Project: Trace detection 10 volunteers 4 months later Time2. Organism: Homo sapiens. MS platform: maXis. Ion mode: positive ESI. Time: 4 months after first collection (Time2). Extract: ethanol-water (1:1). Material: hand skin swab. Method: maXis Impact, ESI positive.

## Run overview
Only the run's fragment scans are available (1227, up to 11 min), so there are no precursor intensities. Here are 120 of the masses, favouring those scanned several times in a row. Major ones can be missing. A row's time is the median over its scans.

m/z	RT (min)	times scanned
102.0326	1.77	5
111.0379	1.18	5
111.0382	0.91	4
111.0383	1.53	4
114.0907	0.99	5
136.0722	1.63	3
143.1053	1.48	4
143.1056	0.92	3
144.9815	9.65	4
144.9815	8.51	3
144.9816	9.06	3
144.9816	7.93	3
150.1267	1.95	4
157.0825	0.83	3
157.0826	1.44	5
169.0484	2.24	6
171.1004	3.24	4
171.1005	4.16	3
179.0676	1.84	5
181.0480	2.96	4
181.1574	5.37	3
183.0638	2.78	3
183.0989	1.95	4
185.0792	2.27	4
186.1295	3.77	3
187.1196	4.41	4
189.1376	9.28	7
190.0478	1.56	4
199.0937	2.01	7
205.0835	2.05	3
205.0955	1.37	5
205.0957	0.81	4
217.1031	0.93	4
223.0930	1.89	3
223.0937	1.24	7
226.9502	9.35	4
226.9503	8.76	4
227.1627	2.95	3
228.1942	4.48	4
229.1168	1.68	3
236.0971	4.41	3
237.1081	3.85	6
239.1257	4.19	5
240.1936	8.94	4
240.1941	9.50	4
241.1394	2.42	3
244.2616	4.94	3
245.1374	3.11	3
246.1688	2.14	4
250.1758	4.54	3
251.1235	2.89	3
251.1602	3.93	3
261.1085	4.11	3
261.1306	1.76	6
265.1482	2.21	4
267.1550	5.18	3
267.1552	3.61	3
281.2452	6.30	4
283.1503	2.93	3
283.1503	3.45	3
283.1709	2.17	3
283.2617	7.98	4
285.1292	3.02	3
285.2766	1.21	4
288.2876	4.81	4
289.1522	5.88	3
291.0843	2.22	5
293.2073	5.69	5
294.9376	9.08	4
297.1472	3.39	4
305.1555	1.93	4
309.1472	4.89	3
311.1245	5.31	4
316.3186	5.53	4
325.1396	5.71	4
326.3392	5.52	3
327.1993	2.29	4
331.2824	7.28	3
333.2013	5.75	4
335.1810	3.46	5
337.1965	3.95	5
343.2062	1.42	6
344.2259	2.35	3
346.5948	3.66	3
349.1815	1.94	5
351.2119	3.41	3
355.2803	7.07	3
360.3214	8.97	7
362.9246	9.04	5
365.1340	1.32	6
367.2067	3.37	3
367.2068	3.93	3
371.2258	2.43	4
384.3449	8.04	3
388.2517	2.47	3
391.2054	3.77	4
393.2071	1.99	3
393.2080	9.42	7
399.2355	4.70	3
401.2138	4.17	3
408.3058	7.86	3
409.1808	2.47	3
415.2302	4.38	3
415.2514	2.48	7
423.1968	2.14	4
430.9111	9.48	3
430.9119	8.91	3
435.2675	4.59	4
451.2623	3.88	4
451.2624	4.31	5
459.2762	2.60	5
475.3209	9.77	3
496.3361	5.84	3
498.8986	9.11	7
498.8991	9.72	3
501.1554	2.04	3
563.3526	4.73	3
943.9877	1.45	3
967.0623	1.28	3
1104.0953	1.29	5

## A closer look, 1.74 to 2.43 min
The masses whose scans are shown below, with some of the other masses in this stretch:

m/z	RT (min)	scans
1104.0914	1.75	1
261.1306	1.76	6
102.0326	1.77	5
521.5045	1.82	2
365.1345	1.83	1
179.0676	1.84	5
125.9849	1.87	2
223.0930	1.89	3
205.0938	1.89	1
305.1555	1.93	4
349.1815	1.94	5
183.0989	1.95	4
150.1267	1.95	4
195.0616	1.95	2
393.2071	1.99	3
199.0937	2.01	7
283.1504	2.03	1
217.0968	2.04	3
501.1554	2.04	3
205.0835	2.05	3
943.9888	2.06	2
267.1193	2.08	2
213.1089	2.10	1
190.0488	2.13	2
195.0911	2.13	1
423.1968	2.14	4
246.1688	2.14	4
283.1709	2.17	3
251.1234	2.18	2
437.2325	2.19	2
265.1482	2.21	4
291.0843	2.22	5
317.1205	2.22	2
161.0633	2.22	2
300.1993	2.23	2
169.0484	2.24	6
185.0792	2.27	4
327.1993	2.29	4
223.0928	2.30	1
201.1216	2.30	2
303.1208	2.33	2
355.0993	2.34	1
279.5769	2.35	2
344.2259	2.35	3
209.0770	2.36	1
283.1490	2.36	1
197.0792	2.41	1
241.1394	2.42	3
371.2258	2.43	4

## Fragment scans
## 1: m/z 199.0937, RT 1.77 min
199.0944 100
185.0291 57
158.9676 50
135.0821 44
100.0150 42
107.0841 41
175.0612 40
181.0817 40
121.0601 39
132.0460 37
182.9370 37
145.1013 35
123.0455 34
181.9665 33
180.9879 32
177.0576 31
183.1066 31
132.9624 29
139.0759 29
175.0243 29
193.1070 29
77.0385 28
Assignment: Tentative composition C10H15O4+. A better scan would help confirm this. Some main peaks are unassigned, so the spectrum may be mixed.

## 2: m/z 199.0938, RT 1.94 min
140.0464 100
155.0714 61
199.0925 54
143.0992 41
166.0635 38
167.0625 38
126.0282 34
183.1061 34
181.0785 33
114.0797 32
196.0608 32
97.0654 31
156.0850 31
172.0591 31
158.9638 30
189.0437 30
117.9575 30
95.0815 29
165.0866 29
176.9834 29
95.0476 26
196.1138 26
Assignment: Tentative composition C10H15O4+. A better scan would help confirm this. Some main peaks are unassigned, so the spectrum may be mixed.

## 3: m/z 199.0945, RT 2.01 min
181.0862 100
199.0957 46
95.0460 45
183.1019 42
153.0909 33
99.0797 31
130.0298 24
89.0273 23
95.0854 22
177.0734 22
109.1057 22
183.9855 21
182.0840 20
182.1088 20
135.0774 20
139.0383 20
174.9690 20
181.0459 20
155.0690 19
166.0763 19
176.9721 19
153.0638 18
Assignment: Tentative composition C10H15O4+. A better scan would help confirm this. Some main peaks are unassigned, so the spectrum may be mixed.

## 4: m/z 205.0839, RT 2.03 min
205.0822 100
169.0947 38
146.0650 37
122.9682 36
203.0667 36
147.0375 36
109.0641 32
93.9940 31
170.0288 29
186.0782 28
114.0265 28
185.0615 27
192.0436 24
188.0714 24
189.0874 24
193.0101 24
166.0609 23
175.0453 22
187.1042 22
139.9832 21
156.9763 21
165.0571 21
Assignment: Tentative composition C10H14NaO3+. This ion alone may not settle the call. Some main peaks are unassigned, so the spectrum may be mixed.

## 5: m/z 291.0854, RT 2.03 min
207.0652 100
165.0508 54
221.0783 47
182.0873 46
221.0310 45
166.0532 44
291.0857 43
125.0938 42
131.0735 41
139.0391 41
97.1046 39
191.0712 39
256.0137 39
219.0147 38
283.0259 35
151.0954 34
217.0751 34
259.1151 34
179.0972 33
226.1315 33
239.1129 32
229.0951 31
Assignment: Tentative composition C15H15O6+. A better scan would help confirm this. Some main peaks are unassigned, so the spectrum may be mixed.

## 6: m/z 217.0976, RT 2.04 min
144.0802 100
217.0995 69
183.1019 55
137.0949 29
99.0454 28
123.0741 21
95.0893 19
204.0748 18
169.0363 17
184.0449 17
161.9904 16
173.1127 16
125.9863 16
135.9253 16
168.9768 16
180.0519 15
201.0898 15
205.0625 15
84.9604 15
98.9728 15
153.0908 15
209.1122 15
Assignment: Tentative composition C12H13N2O2+. Some main peaks are unassigned, so the spectrum may be mixed.

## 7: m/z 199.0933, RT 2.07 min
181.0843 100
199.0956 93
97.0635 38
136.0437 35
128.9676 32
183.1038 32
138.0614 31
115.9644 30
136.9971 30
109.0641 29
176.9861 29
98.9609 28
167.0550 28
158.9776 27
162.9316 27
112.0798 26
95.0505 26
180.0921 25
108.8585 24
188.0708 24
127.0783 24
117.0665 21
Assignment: Tentative composition C10H15O4+. A better scan would help confirm this. Some main peaks are unassigned, so the spectrum may be mixed.

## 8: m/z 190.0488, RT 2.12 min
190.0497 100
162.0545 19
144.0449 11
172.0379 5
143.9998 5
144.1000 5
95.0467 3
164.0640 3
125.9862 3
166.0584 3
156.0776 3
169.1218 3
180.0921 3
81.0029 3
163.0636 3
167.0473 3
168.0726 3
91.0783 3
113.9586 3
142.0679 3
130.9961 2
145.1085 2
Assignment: Tentative composition C10H8NO3+.

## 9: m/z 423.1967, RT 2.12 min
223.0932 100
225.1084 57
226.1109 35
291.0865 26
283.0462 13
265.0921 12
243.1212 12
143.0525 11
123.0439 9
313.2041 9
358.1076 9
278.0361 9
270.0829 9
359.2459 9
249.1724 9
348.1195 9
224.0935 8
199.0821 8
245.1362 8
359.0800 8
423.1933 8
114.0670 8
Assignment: Tentative composition C20H32NaO8+. The call may need more than this one scan.
Fragment ions:
- 313.2041 = C17H29O5+
- 291.0865 = C13H16NaO6+
- 225.1084 = C10H18NaO4+
- 223.0932 = C10H16NaO4+
- 199.0821 = C6H15O7+
- 123.0439 = C7H7O2+

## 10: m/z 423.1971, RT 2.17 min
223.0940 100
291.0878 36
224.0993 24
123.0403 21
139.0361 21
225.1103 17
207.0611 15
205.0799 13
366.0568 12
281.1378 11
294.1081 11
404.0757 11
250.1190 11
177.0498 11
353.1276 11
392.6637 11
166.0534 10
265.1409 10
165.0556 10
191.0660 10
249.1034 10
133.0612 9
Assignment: Tentative composition C20H32NaO8+. The call may need more than this one scan.
Fragment ions:
- 207.0611 = C9H12NaO4+
- 191.0660 = C9H12NaO3+
- 165.0556 = C9H9O3+
- 139.0361 = C5H8NaO3+
- 133.0612 = C7H10NaO+
- 123.0403 = C5H8NaO2+

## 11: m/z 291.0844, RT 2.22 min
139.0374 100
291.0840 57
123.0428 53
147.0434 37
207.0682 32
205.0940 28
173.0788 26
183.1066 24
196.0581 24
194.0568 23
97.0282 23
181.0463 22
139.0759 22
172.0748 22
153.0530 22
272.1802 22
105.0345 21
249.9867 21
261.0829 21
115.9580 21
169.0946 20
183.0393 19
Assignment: The ion is C15H15O6+. A better scan would help confirm this. Some main peaks are unassigned, so the spectrum may be mixed.

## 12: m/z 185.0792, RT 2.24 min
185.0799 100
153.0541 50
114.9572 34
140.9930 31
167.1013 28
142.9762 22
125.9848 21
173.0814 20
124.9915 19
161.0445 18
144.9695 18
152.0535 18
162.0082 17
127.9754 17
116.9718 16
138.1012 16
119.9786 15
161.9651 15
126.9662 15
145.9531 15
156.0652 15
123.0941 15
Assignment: Tentative composition C9H13O4+. A better scan would help confirm this. Some main peaks are unassigned, so the spectrum may be mixed.

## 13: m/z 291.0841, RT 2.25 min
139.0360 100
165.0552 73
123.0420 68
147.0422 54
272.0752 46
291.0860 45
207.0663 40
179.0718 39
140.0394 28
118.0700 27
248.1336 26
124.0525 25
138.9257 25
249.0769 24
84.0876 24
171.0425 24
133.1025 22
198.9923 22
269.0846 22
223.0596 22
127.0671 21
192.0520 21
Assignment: Tentative composition C15H15O6+. Some main peaks are unassigned, so the spectrum may be mixed.

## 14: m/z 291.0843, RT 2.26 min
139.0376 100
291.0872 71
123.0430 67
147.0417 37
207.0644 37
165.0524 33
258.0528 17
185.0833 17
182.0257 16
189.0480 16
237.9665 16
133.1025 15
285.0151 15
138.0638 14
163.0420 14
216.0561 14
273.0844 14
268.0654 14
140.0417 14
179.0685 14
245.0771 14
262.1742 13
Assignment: The ion is C15H15O6+. Some main peaks are unassigned, so the spectrum may be mixed.

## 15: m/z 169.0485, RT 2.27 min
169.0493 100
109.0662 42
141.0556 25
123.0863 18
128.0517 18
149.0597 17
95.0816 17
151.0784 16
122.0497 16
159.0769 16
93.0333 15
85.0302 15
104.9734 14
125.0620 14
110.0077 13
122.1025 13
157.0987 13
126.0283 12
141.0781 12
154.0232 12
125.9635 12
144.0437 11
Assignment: Tentative composition C8H9O4+. The call may need more than this one scan.

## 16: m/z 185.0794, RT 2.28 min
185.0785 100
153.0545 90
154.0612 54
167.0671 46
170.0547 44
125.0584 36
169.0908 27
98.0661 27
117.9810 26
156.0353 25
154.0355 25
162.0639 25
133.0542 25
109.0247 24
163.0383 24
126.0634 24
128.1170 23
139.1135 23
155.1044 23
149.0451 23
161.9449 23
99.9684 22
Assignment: The ion is C9H13O4+. A better scan would help confirm this. Some main peaks are unassigned, so the spectrum may be mixed.

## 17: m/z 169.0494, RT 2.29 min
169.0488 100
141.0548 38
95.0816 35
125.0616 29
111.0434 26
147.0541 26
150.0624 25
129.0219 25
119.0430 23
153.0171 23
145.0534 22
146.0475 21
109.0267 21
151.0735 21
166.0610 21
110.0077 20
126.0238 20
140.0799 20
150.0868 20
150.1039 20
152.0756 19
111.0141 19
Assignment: Tentative composition C8H9O4+. Some main peaks are unassigned, so the spectrum may be mixed.

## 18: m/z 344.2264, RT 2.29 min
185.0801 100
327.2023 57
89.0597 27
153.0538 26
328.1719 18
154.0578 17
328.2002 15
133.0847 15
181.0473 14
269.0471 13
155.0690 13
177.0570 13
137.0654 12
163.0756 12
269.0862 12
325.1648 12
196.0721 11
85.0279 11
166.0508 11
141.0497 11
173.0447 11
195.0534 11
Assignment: [M+NH4]+ of C14H30O8, probably heptaethylene glycol, OCCOCCOCCOCCOCCOCCOCCO. A better scan would help confirm this.
Candidates for C14H30O8 [M+NH4]+, with the chance of each:
- heptaethylene glycol, OCCOCCOCCOCCOCCOCCOCCO: 0.80
- other: 0.20
Fragment ions:
- 327.2023 = C14H31O8+ loss of NH3
- 185.0801 = C9H13O4+
- 173.0447 = C7H9O5+
- 163.0756 = C10H11O2+
- 155.0690 = C8H11O3+
- 153.0538 = C8H9O3+
- 133.0847 = C6H13O3+ (*CCOCCOCCO)
- 89.0597 = C4H9O2+ (*CCOCCO)
- 85.0279 = C4H5O2+

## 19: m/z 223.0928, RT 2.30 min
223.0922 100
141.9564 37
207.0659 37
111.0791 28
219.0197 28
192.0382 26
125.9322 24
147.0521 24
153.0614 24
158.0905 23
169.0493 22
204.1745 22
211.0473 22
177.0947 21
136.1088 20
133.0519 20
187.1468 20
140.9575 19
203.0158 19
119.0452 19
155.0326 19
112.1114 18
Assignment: Tentative composition C10H16NaO4+. This ion alone may not settle the call. Some main peaks are unassigned, so the spectrum may be mixed.

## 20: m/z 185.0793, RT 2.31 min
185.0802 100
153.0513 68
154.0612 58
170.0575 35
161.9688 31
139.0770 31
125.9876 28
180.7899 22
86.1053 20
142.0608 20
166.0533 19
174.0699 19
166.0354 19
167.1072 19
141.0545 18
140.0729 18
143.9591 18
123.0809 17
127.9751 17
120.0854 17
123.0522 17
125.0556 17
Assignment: Tentative composition C9H13O4+. Some main peaks are unassigned, so the spectrum may be mixed.

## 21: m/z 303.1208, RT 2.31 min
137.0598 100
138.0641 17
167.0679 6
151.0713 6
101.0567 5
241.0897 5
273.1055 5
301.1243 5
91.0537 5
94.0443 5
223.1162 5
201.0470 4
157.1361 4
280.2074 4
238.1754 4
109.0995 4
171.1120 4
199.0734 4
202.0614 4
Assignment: Tentative composition C17H19O5+.
Fragment ions:
- 199.0734 = C13H11O2+
- 137.0598 = C8H9O2+
- 109.0995 = C8H13+
- 91.0537 = C7H7+

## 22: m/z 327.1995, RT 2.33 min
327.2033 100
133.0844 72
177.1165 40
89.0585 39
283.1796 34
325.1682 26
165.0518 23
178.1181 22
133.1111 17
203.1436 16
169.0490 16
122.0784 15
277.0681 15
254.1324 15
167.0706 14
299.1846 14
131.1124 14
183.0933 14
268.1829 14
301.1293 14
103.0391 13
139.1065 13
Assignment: Elutes with scan 18, and together they fit one molecule, C14H30O8, as [M+NH4]+ there and [M+H]+ here. [M+H]+ of C14H30O8; best candidate, uncertain: heptaethylene glycol, OCCOCCOCCOCCOCCOCCOCCO. Some main peaks are unassigned, so the spectrum may be mixed.

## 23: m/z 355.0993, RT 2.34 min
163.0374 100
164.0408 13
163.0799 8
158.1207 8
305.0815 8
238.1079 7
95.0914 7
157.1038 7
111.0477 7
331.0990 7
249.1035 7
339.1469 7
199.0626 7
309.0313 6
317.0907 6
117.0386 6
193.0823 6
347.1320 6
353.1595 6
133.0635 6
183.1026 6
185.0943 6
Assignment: Tentative composition C16H19O9+.
Fragment ions:
- 185.0943 = C13H13O+
- 183.1026 = C10H15O3+
- 163.0374 = C9H7O3+
- 133.0635 = C9H9O+

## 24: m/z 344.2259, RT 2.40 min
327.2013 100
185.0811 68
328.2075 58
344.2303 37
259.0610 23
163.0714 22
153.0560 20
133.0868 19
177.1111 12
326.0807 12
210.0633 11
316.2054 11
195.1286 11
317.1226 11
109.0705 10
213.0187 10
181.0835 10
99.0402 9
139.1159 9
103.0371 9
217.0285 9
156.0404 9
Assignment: [M+NH4]+ of C14H30O8, probably heptaethylene glycol, OCCOCCOCCOCCOCCOCCOCCO. Class: Organooxygen compounds. A better scan would help confirm this.
Candidates for C14H30O8 [M+NH4]+, with the chance of each:
- heptaethylene glycol, OCCOCCOCCOCCOCCOCCOCCO: 0.86
- other: 0.14
Fragment ions:
- 344.2303 = precursor
- 327.2013 = C14H31O8+ loss of NH3
- 185.0811 = C9H13O4+
- 177.1111 = C8H17O4+ (*CCOCCOCCOCCO)
- 153.0560 = C8H9O3+
- 133.0868 = C6H13O3+ (*CCOCCOCCO)
- 103.0371 = C4H7O3+

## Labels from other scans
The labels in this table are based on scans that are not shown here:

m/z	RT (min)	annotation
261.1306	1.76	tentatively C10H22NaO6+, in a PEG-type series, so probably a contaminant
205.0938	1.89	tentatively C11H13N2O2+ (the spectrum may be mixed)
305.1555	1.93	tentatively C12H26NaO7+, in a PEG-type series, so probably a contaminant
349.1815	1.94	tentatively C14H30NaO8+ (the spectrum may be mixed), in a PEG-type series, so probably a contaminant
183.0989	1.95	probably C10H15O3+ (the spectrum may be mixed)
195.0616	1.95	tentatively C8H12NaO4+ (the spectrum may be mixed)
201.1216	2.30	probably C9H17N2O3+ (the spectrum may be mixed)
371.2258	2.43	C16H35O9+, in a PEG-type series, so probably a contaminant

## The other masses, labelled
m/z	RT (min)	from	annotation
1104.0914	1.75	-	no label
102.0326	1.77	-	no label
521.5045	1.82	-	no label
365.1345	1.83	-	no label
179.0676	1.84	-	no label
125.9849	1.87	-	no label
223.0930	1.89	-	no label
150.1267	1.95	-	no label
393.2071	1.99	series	likely an ethoxylated polymer, one of a series 44.026 Da apart in neutral mass
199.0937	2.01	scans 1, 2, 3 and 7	tentatively C10H15O4+ (the spectrum may be mixed)
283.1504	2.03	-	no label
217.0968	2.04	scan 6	tentatively C12H13N2O2+ (the spectrum may be mixed)
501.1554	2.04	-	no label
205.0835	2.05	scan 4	tentatively C10H14NaO3+ (the spectrum may be mixed)
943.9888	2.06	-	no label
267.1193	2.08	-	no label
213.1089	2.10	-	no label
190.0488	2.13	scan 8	tentatively C10H8NO3+
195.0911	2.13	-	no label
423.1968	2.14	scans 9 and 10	tentatively C20H32NaO8+
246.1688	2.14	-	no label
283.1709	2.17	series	likely an ethoxylated polymer, one of a series 44.026 Da apart in neutral mass
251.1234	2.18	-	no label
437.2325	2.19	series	likely an ethoxylated polymer, one of a series 44.026 Da apart in neutral mass
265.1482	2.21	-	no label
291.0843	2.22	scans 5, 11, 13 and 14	tentatively C15H15O6+ (the spectrum may be mixed)
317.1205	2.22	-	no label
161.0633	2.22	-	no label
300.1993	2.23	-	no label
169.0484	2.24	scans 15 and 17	tentatively C8H9O4+
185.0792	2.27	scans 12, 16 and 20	tentatively C9H13O4+ (the spectrum may be mixed)
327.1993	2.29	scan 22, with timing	probably [M+H]+ of the molecule that gives 344.2259 (likely heptaethylene glycol), usually a lab contaminant
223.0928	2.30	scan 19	tentatively C10H16NaO4+ (the spectrum may be mixed)
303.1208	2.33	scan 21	tentatively C17H19O5+
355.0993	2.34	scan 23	tentatively C16H19O9+
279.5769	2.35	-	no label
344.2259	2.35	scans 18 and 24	likely heptaethylene glycol, C14H30O8 [M+NH4]+, usually a lab contaminant
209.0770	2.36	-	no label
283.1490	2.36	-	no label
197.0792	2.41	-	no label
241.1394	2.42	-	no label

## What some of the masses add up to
- At 2.35 min, 2 masses probably come from one molecule, likely heptaethylene glycol (C14H30O8), usually a lab contaminant: 344.2259 [M+NH4]+ and 327.1993 [M+H]+.